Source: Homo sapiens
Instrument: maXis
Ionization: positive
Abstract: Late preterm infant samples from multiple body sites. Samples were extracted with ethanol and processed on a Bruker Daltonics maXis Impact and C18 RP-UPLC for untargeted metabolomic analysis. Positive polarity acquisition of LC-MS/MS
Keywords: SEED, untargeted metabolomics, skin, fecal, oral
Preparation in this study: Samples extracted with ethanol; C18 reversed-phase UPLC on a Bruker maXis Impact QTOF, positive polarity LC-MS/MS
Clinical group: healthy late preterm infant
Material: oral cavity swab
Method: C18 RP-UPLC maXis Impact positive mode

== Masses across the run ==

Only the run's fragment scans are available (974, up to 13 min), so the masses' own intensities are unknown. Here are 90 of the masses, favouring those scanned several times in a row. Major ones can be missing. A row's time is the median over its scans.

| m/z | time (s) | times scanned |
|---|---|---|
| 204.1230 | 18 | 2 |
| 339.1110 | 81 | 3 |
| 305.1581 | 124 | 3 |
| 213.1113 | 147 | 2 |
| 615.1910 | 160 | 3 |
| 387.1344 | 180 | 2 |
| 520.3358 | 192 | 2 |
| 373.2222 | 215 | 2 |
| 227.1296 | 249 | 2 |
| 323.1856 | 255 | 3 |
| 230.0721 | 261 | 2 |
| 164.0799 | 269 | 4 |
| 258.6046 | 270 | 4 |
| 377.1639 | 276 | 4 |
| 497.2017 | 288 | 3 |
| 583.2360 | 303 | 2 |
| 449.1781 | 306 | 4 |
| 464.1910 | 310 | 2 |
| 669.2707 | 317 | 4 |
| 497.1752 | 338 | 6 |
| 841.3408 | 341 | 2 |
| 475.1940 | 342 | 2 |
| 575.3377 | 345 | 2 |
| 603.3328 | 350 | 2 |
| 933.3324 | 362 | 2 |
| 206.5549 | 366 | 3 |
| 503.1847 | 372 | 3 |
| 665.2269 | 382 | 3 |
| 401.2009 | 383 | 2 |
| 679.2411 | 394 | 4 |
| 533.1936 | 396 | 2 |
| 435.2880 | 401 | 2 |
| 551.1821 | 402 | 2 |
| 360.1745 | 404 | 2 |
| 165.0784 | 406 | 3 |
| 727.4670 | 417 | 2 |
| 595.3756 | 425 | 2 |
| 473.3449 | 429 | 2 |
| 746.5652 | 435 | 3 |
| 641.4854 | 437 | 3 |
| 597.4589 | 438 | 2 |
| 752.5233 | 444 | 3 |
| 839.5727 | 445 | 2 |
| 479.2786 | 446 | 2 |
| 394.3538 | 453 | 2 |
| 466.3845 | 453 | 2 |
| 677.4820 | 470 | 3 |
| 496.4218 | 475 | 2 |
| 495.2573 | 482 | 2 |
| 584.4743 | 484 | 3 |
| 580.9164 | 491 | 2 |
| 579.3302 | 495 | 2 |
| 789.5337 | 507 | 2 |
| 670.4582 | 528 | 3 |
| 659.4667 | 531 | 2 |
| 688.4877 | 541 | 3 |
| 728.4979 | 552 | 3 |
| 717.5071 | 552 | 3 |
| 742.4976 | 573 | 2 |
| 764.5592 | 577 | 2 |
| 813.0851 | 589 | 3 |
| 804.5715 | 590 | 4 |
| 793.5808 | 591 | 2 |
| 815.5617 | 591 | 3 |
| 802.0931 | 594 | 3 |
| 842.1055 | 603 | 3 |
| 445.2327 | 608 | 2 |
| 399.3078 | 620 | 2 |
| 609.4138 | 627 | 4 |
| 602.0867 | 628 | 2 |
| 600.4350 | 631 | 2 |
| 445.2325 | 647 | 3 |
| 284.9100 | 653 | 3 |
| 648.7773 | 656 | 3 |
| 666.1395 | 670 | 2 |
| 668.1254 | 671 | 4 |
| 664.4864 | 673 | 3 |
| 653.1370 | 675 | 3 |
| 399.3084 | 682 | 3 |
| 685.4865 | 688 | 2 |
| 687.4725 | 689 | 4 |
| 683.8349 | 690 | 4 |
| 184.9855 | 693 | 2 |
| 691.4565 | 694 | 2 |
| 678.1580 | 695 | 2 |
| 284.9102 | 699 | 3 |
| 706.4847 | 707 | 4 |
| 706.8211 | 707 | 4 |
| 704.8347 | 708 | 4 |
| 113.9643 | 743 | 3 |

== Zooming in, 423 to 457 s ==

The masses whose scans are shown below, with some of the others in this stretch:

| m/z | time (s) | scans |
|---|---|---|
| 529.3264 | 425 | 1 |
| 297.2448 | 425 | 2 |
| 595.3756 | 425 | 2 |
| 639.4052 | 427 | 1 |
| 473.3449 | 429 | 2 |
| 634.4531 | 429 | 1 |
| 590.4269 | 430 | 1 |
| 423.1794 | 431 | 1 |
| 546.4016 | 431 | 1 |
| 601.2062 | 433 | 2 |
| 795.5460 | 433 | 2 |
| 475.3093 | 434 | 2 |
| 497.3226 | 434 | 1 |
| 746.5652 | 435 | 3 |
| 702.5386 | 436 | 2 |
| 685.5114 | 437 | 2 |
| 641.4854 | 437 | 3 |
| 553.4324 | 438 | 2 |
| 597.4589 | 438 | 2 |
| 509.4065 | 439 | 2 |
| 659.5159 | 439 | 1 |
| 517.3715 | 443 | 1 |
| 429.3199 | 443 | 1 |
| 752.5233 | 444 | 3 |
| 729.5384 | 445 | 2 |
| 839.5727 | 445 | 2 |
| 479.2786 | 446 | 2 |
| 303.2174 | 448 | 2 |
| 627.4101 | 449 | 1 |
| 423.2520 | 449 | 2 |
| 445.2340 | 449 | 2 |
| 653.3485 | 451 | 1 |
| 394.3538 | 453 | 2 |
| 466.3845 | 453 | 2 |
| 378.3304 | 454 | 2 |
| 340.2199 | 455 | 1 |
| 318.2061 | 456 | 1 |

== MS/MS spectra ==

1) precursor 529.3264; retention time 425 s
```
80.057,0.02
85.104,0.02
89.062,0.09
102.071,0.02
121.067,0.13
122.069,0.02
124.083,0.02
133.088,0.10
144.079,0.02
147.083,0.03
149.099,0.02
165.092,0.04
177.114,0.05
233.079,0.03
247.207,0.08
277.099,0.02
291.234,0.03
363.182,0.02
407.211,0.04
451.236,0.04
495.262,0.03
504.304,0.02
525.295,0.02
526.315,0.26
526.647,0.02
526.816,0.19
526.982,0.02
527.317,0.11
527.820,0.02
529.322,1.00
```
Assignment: The ion is C26H51NaO7P+. Another ion of the same compound would help confirm this.

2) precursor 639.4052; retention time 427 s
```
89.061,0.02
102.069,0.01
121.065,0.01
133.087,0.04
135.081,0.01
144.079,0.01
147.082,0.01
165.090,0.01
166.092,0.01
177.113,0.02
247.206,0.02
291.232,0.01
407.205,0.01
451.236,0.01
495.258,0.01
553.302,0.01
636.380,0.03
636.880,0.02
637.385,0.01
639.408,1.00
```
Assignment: Likely Nonoxynol-9, CCCCCCCCCc1ccc(OCCOCCOCCOCCOCCOCCOCCOCCOCCO)cc1 (C33H60O10, [M+Na]+). (p = 0.77).
Peak assignments:
  89.061: C4H9O2+ (*CCOCCO)
  121.065: C8H9O+
  133.087: C6H13O3+ (*CCOCCOCCO)
  135.081: C9H11O+
  147.082: C10H11O+
  177.113: C8H17O4+ (*CCOCCOCCOCCO)
  407.205: C20H32NaO7+
  451.236: C22H36NaO8+
  495.258: C24H40NaO9+
  553.302: C27H46NaO10+
  639.408: C33H60NaO10+ (precursor)
Chance of each structure for C33H60O10 [M+Na]+:
  0.77 Nonoxynol-9, CCCCCCCCCc1ccc(OCCOCCOCCOCCOCCOCCOCCOCCOCCO)cc1
  0.23 none of these

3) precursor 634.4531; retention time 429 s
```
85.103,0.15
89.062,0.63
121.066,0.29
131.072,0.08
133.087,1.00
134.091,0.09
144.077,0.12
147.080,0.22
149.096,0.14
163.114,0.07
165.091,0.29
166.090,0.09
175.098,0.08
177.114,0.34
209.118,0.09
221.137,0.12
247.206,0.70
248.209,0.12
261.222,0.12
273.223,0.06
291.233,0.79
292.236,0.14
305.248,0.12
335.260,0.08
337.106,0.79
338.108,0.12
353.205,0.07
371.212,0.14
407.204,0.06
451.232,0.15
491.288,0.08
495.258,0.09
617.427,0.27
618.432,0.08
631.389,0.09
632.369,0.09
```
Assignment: Elutes with scan 2, and together they fit one molecule, C33H60O10, as [M+Na]+ there and [M+NH4]+ here. Tentatively Nonoxynol-9, CCCCCCCCCc1ccc(OCCOCCOCCOCCOCCOCCOCCOCCOCCO)cc1 (C33H60O10, [M+NH4]+). (p = 0.52). Likely class: Phenol ethers.
Peak assignments:
  85.103: C6H13+
  89.062: C4H9O2+
  121.066: C8H9O+
  131.072: C6H11O3+
  133.087: C6H13O3+
  147.080: C10H11O+
  149.096: C10H13O+
  163.114: C11H15O+
  165.091: C10H13O2+
  175.098: C8H15O4+
  177.114: C8H17O4+
  209.118: C12H17O3+
  221.137: C10H21O5+
  247.206: C17H27O+
  261.222: C18H29O+
  273.223: C19H29O+
  291.233: C19H31O2+
  305.248: C20H33O2+
  335.260: C21H35O3+
  491.288: C24H43O10+
  617.427: C33H61O10+
Chance of each structure for C33H60O10 [M+NH4]+:
  0.52 Nonoxynol-9, CCCCCCCCCc1ccc(OCCOCCOCCOCCOCCOCCOCCOCCOCCO)cc1
  0.07 CCC(C)CCC(CC)c1ccc(OCCOCCOCCOCCOCCOCCOCCOCCOCCO)cc1
  0.06 CCC(C)CC(C)(CC)c1ccc(OCCOCCOCCOCCOCCOCCOCCOCCOCCO)cc1
  0.05 CCCCCCC(C)(C)c1ccc(OCCOCCOCCOCCOCCOCCOCCOCCOCCO)cc1
  0.30 none of these

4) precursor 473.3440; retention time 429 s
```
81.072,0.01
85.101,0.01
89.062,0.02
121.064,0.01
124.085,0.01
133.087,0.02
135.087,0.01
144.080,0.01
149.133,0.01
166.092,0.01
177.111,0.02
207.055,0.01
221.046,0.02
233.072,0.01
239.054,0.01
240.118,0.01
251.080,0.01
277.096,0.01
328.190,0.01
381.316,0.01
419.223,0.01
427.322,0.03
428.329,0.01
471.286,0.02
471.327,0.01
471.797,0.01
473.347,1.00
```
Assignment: Ion formula probably C26H49O7+. This scan alone may not settle the call.

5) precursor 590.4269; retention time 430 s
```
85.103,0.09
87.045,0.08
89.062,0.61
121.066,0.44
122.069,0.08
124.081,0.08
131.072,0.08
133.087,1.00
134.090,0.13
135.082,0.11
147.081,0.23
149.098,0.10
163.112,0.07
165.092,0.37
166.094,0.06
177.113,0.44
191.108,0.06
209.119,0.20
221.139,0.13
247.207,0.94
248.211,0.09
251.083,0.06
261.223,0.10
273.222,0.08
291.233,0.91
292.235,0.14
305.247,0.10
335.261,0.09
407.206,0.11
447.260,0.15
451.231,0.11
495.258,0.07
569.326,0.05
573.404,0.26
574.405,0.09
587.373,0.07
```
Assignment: Tentatively CCCCCCCCCc1ccc(OCCOCCOCCOCCOCCOCCOCCOCCO)cc1 or a related isomer (C31H56O9, [M+NH4]+). (p = 0.52). Likely class: Benzene and substituted derivatives.
Peak assignments:
  85.103: C6H13+
  87.045: C4H7O2+
  121.066: C8H9O+
  131.072: C6H11O3+
  135.082: C9H11O+
  147.081: C10H11O+
  149.098: C10H13O+
  163.112: C11H15O+
  165.092: C10H13O2+
  191.108: C12H15O2+
  209.119: C12H17O3+
  247.207: C17H27O+
  261.223: C18H29O+
  273.222: C19H29O+
  291.233: C19H31O2+
  305.247: C20H33O2+
  447.260: C22H39O9+
  573.404: C31H57O9+
Chance of each structure for C31H56O9 [M+NH4]+:
  0.19 CCCCCCC(C)(C)c1ccc(OCCOCCOCCOCCOCCOCCOCCOCCO)cc1
  0.19 CCCCCCCCCc1ccc(OCCOCCOCCOCCOCCOCCOCCOCCO)cc1
  0.62 none of these

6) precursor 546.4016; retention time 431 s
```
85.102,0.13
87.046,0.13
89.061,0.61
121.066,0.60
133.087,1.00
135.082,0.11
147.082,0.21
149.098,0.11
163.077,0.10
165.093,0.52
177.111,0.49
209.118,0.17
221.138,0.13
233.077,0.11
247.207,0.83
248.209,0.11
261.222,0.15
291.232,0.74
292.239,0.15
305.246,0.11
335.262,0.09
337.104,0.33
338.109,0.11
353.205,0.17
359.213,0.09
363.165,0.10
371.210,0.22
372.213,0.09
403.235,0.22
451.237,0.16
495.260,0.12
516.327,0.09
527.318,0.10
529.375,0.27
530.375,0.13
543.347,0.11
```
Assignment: Tentatively CCCCCCCCCc1ccc(OCCOCCOCCOCCOCCOCCOCCO)cc1 or a related isomer (C29H52O8, [M+NH4]+). (p = 0.52). Likely class: Benzene and substituted derivatives.
Peak assignments:
  85.102: C6H13+
  87.046: C4H7O2+
  121.066: C8H9O+
  135.082: C9H11O+
  147.082: C10H11O+
  149.098: C10H13O+
  163.077: C10H11O2+
  165.093: C10H13O2+
  209.118: C12H17O3+
  247.207: C17H27O+
  261.222: C18H29O+
  291.232: C19H31O2+
  403.235: C20H35O8+
  529.375: C29H53O8+
  530.375: C28H52NO8+
Chance of each structure for C29H52O8 [M+NH4]+:
  0.21 CCCCCCCCCc1ccc(OCCOCCOCCOCCOCCOCCOCCO)cc1
  0.18 CCCCCCC(C)(C)c1ccc(OCCOCCOCCOCCOCCOCCOCCO)cc1
  0.61 none of these

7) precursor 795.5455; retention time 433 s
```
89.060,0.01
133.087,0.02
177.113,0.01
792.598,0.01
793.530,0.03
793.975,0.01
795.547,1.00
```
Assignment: Ion formula probably C39H80NaO14+. Another ion of the same compound would help confirm this.

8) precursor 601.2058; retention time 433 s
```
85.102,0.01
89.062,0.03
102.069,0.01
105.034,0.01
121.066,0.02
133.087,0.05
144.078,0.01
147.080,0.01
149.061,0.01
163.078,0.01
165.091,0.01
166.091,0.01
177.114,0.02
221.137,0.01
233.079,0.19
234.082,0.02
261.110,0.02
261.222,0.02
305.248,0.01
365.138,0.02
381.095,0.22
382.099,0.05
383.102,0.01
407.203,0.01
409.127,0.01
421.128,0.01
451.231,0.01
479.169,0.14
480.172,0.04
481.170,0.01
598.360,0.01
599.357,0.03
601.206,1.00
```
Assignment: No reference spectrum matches. Formula candidates: C27H38O13P+, score 0.09. By mass alone: 89.062 C4H9O2+.

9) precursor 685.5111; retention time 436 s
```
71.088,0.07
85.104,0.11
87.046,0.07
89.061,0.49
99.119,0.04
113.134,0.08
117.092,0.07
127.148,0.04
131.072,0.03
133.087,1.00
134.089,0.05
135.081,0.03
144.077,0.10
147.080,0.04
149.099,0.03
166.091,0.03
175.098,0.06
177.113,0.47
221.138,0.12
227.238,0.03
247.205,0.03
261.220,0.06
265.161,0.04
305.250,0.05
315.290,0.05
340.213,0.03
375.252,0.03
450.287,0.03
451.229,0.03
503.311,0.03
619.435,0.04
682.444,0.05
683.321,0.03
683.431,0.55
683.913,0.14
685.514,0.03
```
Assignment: Likely formula C35H72O12 ([M+H]+, ion C35H73O12+). (p = 0.86). Likely class: Organooxygen compounds.
Peak assignments:
  87.046: C4H7O2+
  89.061: C4H9O2+
  99.119: C7H15+
  113.134: C8H17+
  117.092: C6H13O2+
  133.087: C6H13O3+
  175.098: C8H15O4+
  177.113: C8H17O4+
  221.138: C10H21O5+
  261.220: C18H29O+
  305.250: C20H33O2+
  315.290: C19H39O3+
  685.514: C35H73O12+ (precursor)
Chance of each structure for C35H72O12 [M+H]+:
  0.42 CCCCCCCCCCCCCOCCOCCOCCOCCOCCOCCOCCOCCOCCOCCOCCO
  0.05 CC(C)CCCCCCCCCCOCCOCCOCCOCCOCCOCCOCCOCCOCCOCCOCCO
  0.53 none of these

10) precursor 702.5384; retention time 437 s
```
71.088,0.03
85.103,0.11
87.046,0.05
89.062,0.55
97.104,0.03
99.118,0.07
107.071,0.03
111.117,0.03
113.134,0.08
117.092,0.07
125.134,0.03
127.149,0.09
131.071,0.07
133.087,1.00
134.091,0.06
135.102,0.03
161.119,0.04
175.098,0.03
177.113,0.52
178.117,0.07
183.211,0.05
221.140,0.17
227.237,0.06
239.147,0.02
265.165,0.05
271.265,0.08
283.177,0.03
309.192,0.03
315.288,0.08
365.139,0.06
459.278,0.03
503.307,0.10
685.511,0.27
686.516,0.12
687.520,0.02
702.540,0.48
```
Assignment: Comes out with scan 9, and the two masses fit one molecule, C35H72O12, as [M+H]+ there and [M+NH4]+ here. Tentatively CCCCCCCCCCCCCOCCOCCOCCOCCOCCOCCOCCOCCOCCOCCOCCO or a related isomer (C35H72O12, [M+NH4]+). (p = 0.52). Likely class: Organooxygen compounds.
Peak assignments:
  87.046: C4H7O2+
  89.062: C4H9O2+
  99.118: C7H15+
  113.134: C8H17+
  117.092: C6H13O2+
  127.149: C9H19+
  131.071: C6H11O3+
  133.087: C6H13O3+
  177.113: C8H17O4+
  183.211: C13H27+
  221.140: C10H21O5+
  227.237: C15H31O+
  265.165: C12H25O6+
  271.265: C17H35O2+
  315.288: C19H39O3+
  503.307: C22H47O12+
  685.511: C35H73O12+
  702.540: C35H76NO12+ (precursor)
Chance of each structure for C35H72O12 [M+NH4]+:
  0.41 CCCCCCCCCCCCCOCCOCCOCCOCCOCCOCCOCCOCCOCCOCCOCCO
  0.07 CC(C)CCCCCCCCCCOCCOCCOCCOCCOCCOCCOCCOCCOCCOCCOCCO
  0.52 none of these

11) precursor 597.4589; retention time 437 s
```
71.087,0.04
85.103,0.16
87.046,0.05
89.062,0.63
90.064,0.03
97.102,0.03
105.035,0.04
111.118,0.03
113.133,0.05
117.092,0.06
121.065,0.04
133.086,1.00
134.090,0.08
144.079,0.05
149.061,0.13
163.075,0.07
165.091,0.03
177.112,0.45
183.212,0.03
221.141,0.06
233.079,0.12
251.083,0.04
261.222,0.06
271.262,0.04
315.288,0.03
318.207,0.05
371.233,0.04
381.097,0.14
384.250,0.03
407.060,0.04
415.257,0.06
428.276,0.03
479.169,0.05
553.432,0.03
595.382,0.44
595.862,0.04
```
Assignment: Likely formula C31H64O10 ([M+H]+, ion C31H65O10+). (p = 0.90). Likely class: Organooxygen compounds. This scan alone may not settle the call.
Peak assignments:
  71.087: C5H11+
  87.046: C4H7O2+
  89.062: C4H9O2+
  105.035: C7H5O+
  113.133: C8H17+
  117.092: C6H13O2+
  133.086: C6H13O3+
  149.061: C9H9O2+
  163.075: C10H11O2+
  177.112: C8H17O4+
  221.141: C10H21O5+
  261.222: C18H29O+
  415.257: C18H39O10+
Chance of each structure for C31H64O10 [M+H]+:
  0.23 CCCCCCCCCCCCCOCCOCCOCCOCCOCCOCCOCCOCCOCCO
  0.04 CC(C)CCCCCCCCCCOCCOCCOCCOCCOCCOCCOCCOCCOCCO
  0.03 CCCCCCCCCCC(C)COCCOCCOCCOCCOCCOCCOCCOCCOCCO
  0.70 none of these

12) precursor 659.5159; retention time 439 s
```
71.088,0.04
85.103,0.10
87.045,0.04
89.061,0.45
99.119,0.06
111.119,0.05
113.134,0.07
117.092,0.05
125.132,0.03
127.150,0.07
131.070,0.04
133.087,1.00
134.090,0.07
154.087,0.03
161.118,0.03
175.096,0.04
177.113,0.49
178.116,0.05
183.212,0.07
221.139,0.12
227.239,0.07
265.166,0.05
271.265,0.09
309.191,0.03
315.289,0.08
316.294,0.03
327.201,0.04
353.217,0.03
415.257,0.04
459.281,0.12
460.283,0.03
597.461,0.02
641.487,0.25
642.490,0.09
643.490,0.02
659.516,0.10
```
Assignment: Ion formula probably C39H72NaO6+. The call may need more than this one scan. (p = 0.53).
Peak assignments:
  85.103: C6H13+
  87.045: C4H7O2+
  99.119: C7H15+
  111.119: C8H15+
  113.134: C8H17+
  117.092: C6H13O2+
  127.150: C9H19+
  131.070: C6H11O3+
  183.212: C13H27+
  227.239: C15H31O+
  265.166: C12H25O6+
  271.265: C17H35O2+
  315.289: C19H39O3+

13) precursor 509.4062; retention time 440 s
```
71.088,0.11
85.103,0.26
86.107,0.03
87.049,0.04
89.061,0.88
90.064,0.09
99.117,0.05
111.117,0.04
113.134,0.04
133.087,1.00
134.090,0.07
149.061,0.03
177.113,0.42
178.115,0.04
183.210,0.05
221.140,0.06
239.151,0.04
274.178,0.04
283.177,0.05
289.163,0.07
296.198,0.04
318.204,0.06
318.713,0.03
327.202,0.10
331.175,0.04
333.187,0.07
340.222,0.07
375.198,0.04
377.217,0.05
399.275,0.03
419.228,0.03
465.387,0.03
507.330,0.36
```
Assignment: Ion formula probably C27H57O8+. (p = 0.52).
Peak assignments:
  85.103: C6H13+
  99.117: C7H15+
  113.134: C8H17+
  183.210: C13H27+
  239.151: C10H23O6+
  283.177: C12H27O7+
  327.202: C14H31O8+
Chance of each structure for C27H56O8 [M+H]+:
  0.21 CCCCCCCCCCCCCOCCOCCOCCOCCOCCOCCOCCO
  0.04 CC(C)CCCCCCCCCCOCCOCCOCCOCCOCCOCCOCCO
  0.75 none of these

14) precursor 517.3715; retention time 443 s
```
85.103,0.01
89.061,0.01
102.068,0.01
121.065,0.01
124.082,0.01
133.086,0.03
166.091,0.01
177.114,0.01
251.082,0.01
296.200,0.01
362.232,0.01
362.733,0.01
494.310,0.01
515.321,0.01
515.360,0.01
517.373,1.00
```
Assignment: Tentatively Dodecylheptaglycol, CCCCCCCCCCCCOCCOCCOCCOCCOCCOCCOCCO or a related isomer (C26H54O8, [M+Na]+). (p = 0.66).
Peak assignments:
  85.103: C6H13+
  89.061: C4H9O2+
  121.065: C8H9O+
  133.086: C6H13O3+
  177.114: C8H17O4+
  517.373: C26H54NaO8+ (precursor)

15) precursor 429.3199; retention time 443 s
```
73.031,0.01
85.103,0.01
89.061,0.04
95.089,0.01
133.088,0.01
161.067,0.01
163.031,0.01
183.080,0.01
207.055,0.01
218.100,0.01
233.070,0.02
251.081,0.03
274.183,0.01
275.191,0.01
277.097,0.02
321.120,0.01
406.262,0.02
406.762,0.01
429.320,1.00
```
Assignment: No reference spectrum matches. No formula scored well. By mass alone: 89.061 C4H9O2+, 85.103 C6H13+. Possible markers: 89.061 (polyethylene glycol unit).

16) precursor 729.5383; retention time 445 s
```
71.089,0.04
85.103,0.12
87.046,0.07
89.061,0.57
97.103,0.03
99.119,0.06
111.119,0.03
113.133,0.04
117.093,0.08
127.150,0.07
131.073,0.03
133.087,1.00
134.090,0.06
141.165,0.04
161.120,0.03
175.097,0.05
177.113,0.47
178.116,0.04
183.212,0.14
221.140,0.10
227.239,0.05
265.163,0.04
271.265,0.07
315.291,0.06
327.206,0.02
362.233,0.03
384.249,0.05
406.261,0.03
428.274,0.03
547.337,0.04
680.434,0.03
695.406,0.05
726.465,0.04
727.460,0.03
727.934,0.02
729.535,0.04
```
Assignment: Tentatively CCCCCCCCCCCCCOCCOCCOCCOCCOCCOCCOCCOCCOCCOCCOCCOCCO or a related isomer (C37H76O13, [M+H]+). (p = 0.51). Likely class: Organooxygen compounds.
Peak assignments:
  85.103: C6H13+
  87.046: C4H7O2+
  89.061: C4H9O2+
  113.133: C8H17+
  117.093: C6H13O2+
  127.150: C9H19+
  133.087: C6H13O3+
  175.097: C8H15O4+
  177.113: C8H17O4+
  183.212: C13H27+
  221.140: C10H21O5+
  227.239: C15H31O+
  271.265: C17H35O2+
  315.291: C19H39O3+
  547.337: C24H51O13+
  729.535: C37H77O13+ (precursor)
Chance of each structure for C37H76O13 [M+H]+:
  0.36 CCCCCCCCCCCCCOCCOCCOCCOCCOCCOCCOCCOCCOCCOCCOCCOCCO
  0.06 CC(C)CCCCCCCCCCOCCOCCOCCOCCOCCOCCOCCOCCOCCOCCOCCOCCO
  0.05 CCCCCCC(CCCCC)COCCOCCOCCOCCOCCOCCOCCOCCOCCOCCOCCOCCO
  0.04 CCCCCCCC(CCCCC)OCCOCCOCCOCCOCCOCCOCCOCCOCCOCCOCCOCCO
  0.49 none of these

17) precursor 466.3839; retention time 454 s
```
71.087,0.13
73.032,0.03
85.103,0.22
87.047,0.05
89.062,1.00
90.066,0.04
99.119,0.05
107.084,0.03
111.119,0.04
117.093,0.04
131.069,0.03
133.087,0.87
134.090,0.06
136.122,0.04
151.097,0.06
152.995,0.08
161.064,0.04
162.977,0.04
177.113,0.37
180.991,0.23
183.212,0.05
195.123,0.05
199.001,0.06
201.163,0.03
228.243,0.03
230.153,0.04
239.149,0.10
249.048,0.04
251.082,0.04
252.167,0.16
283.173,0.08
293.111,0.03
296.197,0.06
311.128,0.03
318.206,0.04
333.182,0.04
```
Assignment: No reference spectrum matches. No formula scored well. By mass alone: 99.119 C7H15+, 89.062 C4H9O2+, 71.087 C5H11+. Possible markers: 89.062 (polyethylene glycol unit).

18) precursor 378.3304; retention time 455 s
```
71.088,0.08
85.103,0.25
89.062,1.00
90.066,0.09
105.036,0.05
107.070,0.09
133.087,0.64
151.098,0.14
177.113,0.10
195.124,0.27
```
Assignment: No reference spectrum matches. No formula scored well. By mass alone: 107.070 C4H11O3+, 89.062 C4H9O2+, 85.103 C6H13+. Possible markers: 89.062 (polyethylene glycol unit).

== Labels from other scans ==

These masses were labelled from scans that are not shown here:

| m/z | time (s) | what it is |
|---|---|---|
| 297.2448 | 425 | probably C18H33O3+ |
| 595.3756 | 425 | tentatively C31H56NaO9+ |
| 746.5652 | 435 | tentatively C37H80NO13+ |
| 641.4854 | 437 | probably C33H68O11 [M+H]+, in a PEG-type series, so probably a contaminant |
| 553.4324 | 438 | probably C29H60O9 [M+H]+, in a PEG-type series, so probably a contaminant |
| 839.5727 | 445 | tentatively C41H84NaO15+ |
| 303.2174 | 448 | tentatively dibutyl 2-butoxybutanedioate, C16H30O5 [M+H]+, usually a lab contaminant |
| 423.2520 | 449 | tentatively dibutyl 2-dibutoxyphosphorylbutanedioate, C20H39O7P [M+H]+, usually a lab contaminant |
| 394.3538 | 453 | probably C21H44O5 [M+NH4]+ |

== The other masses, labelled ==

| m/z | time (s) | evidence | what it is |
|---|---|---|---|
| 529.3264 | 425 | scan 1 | probably C26H51NaO7P+ |
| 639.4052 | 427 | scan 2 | likely Nonoxynol-9, C33H60O10 [M+Na]+, usually a lab contaminant |
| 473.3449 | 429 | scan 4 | tentatively C26H49O7+ |
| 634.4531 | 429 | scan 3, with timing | probably [M+NH4]+ of the molecule that gives 639.4052 (likely Nonoxynol-9), usually a lab contaminant |
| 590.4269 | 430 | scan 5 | tentatively CCCCCCCCCc1ccc(OCCOCCOCCOCCOCCOCCOCCOCCO)cc1 or an isomer, C31H56O9 [M+NH4]+, usually a lab contaminant |
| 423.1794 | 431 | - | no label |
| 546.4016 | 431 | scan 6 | tentatively CCCCCCCCCc1ccc(OCCOCCOCCOCCOCCOCCOCCO)cc1 or an isomer, C29H52O8 [M+NH4]+, usually a lab contaminant |
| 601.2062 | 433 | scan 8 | no label |
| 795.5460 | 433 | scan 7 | tentatively C39H80NaO14+ |
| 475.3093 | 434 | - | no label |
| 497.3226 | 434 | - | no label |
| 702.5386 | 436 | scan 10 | tentatively CCCCCCCCCCCCCOCCOCCOCCOCCOCCOCCOCCOCCOCCOCCOCCO or an isomer, C35H72O12 [M+NH4]+, usually a lab contaminant |
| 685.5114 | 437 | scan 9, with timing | probably [M+H]+ of the molecule that gives 702.5386 (C35H72O12), usually a lab contaminant |
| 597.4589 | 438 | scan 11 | probably C31H64O10 [M+H]+, in a PEG-type series, so probably a contaminant |
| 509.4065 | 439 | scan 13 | tentatively C27H57O8+, in a PEG-type series, so probably a contaminant |
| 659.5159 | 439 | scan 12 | tentatively C39H72NaO6+ |
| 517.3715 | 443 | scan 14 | tentatively Dodecylheptaglycol or an isomer, C26H54O8 [M+Na]+, usually a lab contaminant |
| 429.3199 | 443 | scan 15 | no label |
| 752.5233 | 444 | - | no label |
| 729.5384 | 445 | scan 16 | tentatively CCCCCCCCCCCCCOCCOCCOCCOCCOCCOCCOCCOCCOCCOCCOCCOCCO or an isomer, C37H76O13 [M+H]+, usually a lab contaminant |
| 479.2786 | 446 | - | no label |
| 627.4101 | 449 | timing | probably [2M+Na]+ of the molecule that gives 303.2174 (tentatively dibutyl 2-butoxybutanedioate), usually a lab contaminant |
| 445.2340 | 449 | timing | probably [M+Na]+ of the molecule that gives 423.2520 (tentatively dibutyl 2-dibutoxyphosphorylbutanedioate), usually a lab contaminant |
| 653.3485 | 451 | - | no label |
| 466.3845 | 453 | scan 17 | no label |
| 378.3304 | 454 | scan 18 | no label |
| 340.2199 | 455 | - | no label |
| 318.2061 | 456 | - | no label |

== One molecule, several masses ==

- At 427 s, 2 masses probably come from one molecule, likely Nonoxynol-9 (C33H60O10), usually a lab contaminant: 639.4052 [M+Na]+ and 634.4531 [M+NH4]+.
- At 436 s, 2 masses probably come from one molecule, tentatively CCCCCCCCCCCCCOCCOCCOCCOCCOCCOCCOCCOCCOCCOCCOCCO or an isomer (C35H72O12), usually a lab contaminant: 702.5386 [M+NH4]+ and 685.5114 [M+H]+.
- At 448 s, 2 masses probably come from one molecule, tentatively dibutyl 2-butoxybutanedioate (C16H30O5), usually a lab contaminant: 303.2174 [M+H]+ and 627.4101 [2M+Na]+.
- At 449 s, 2 masses probably come from one molecule, tentatively dibutyl 2-dibutoxyphosphorylbutanedioate (C20H39O7P), usually a lab contaminant: 423.2520 [M+H]+ and 445.2340 [M+Na]+.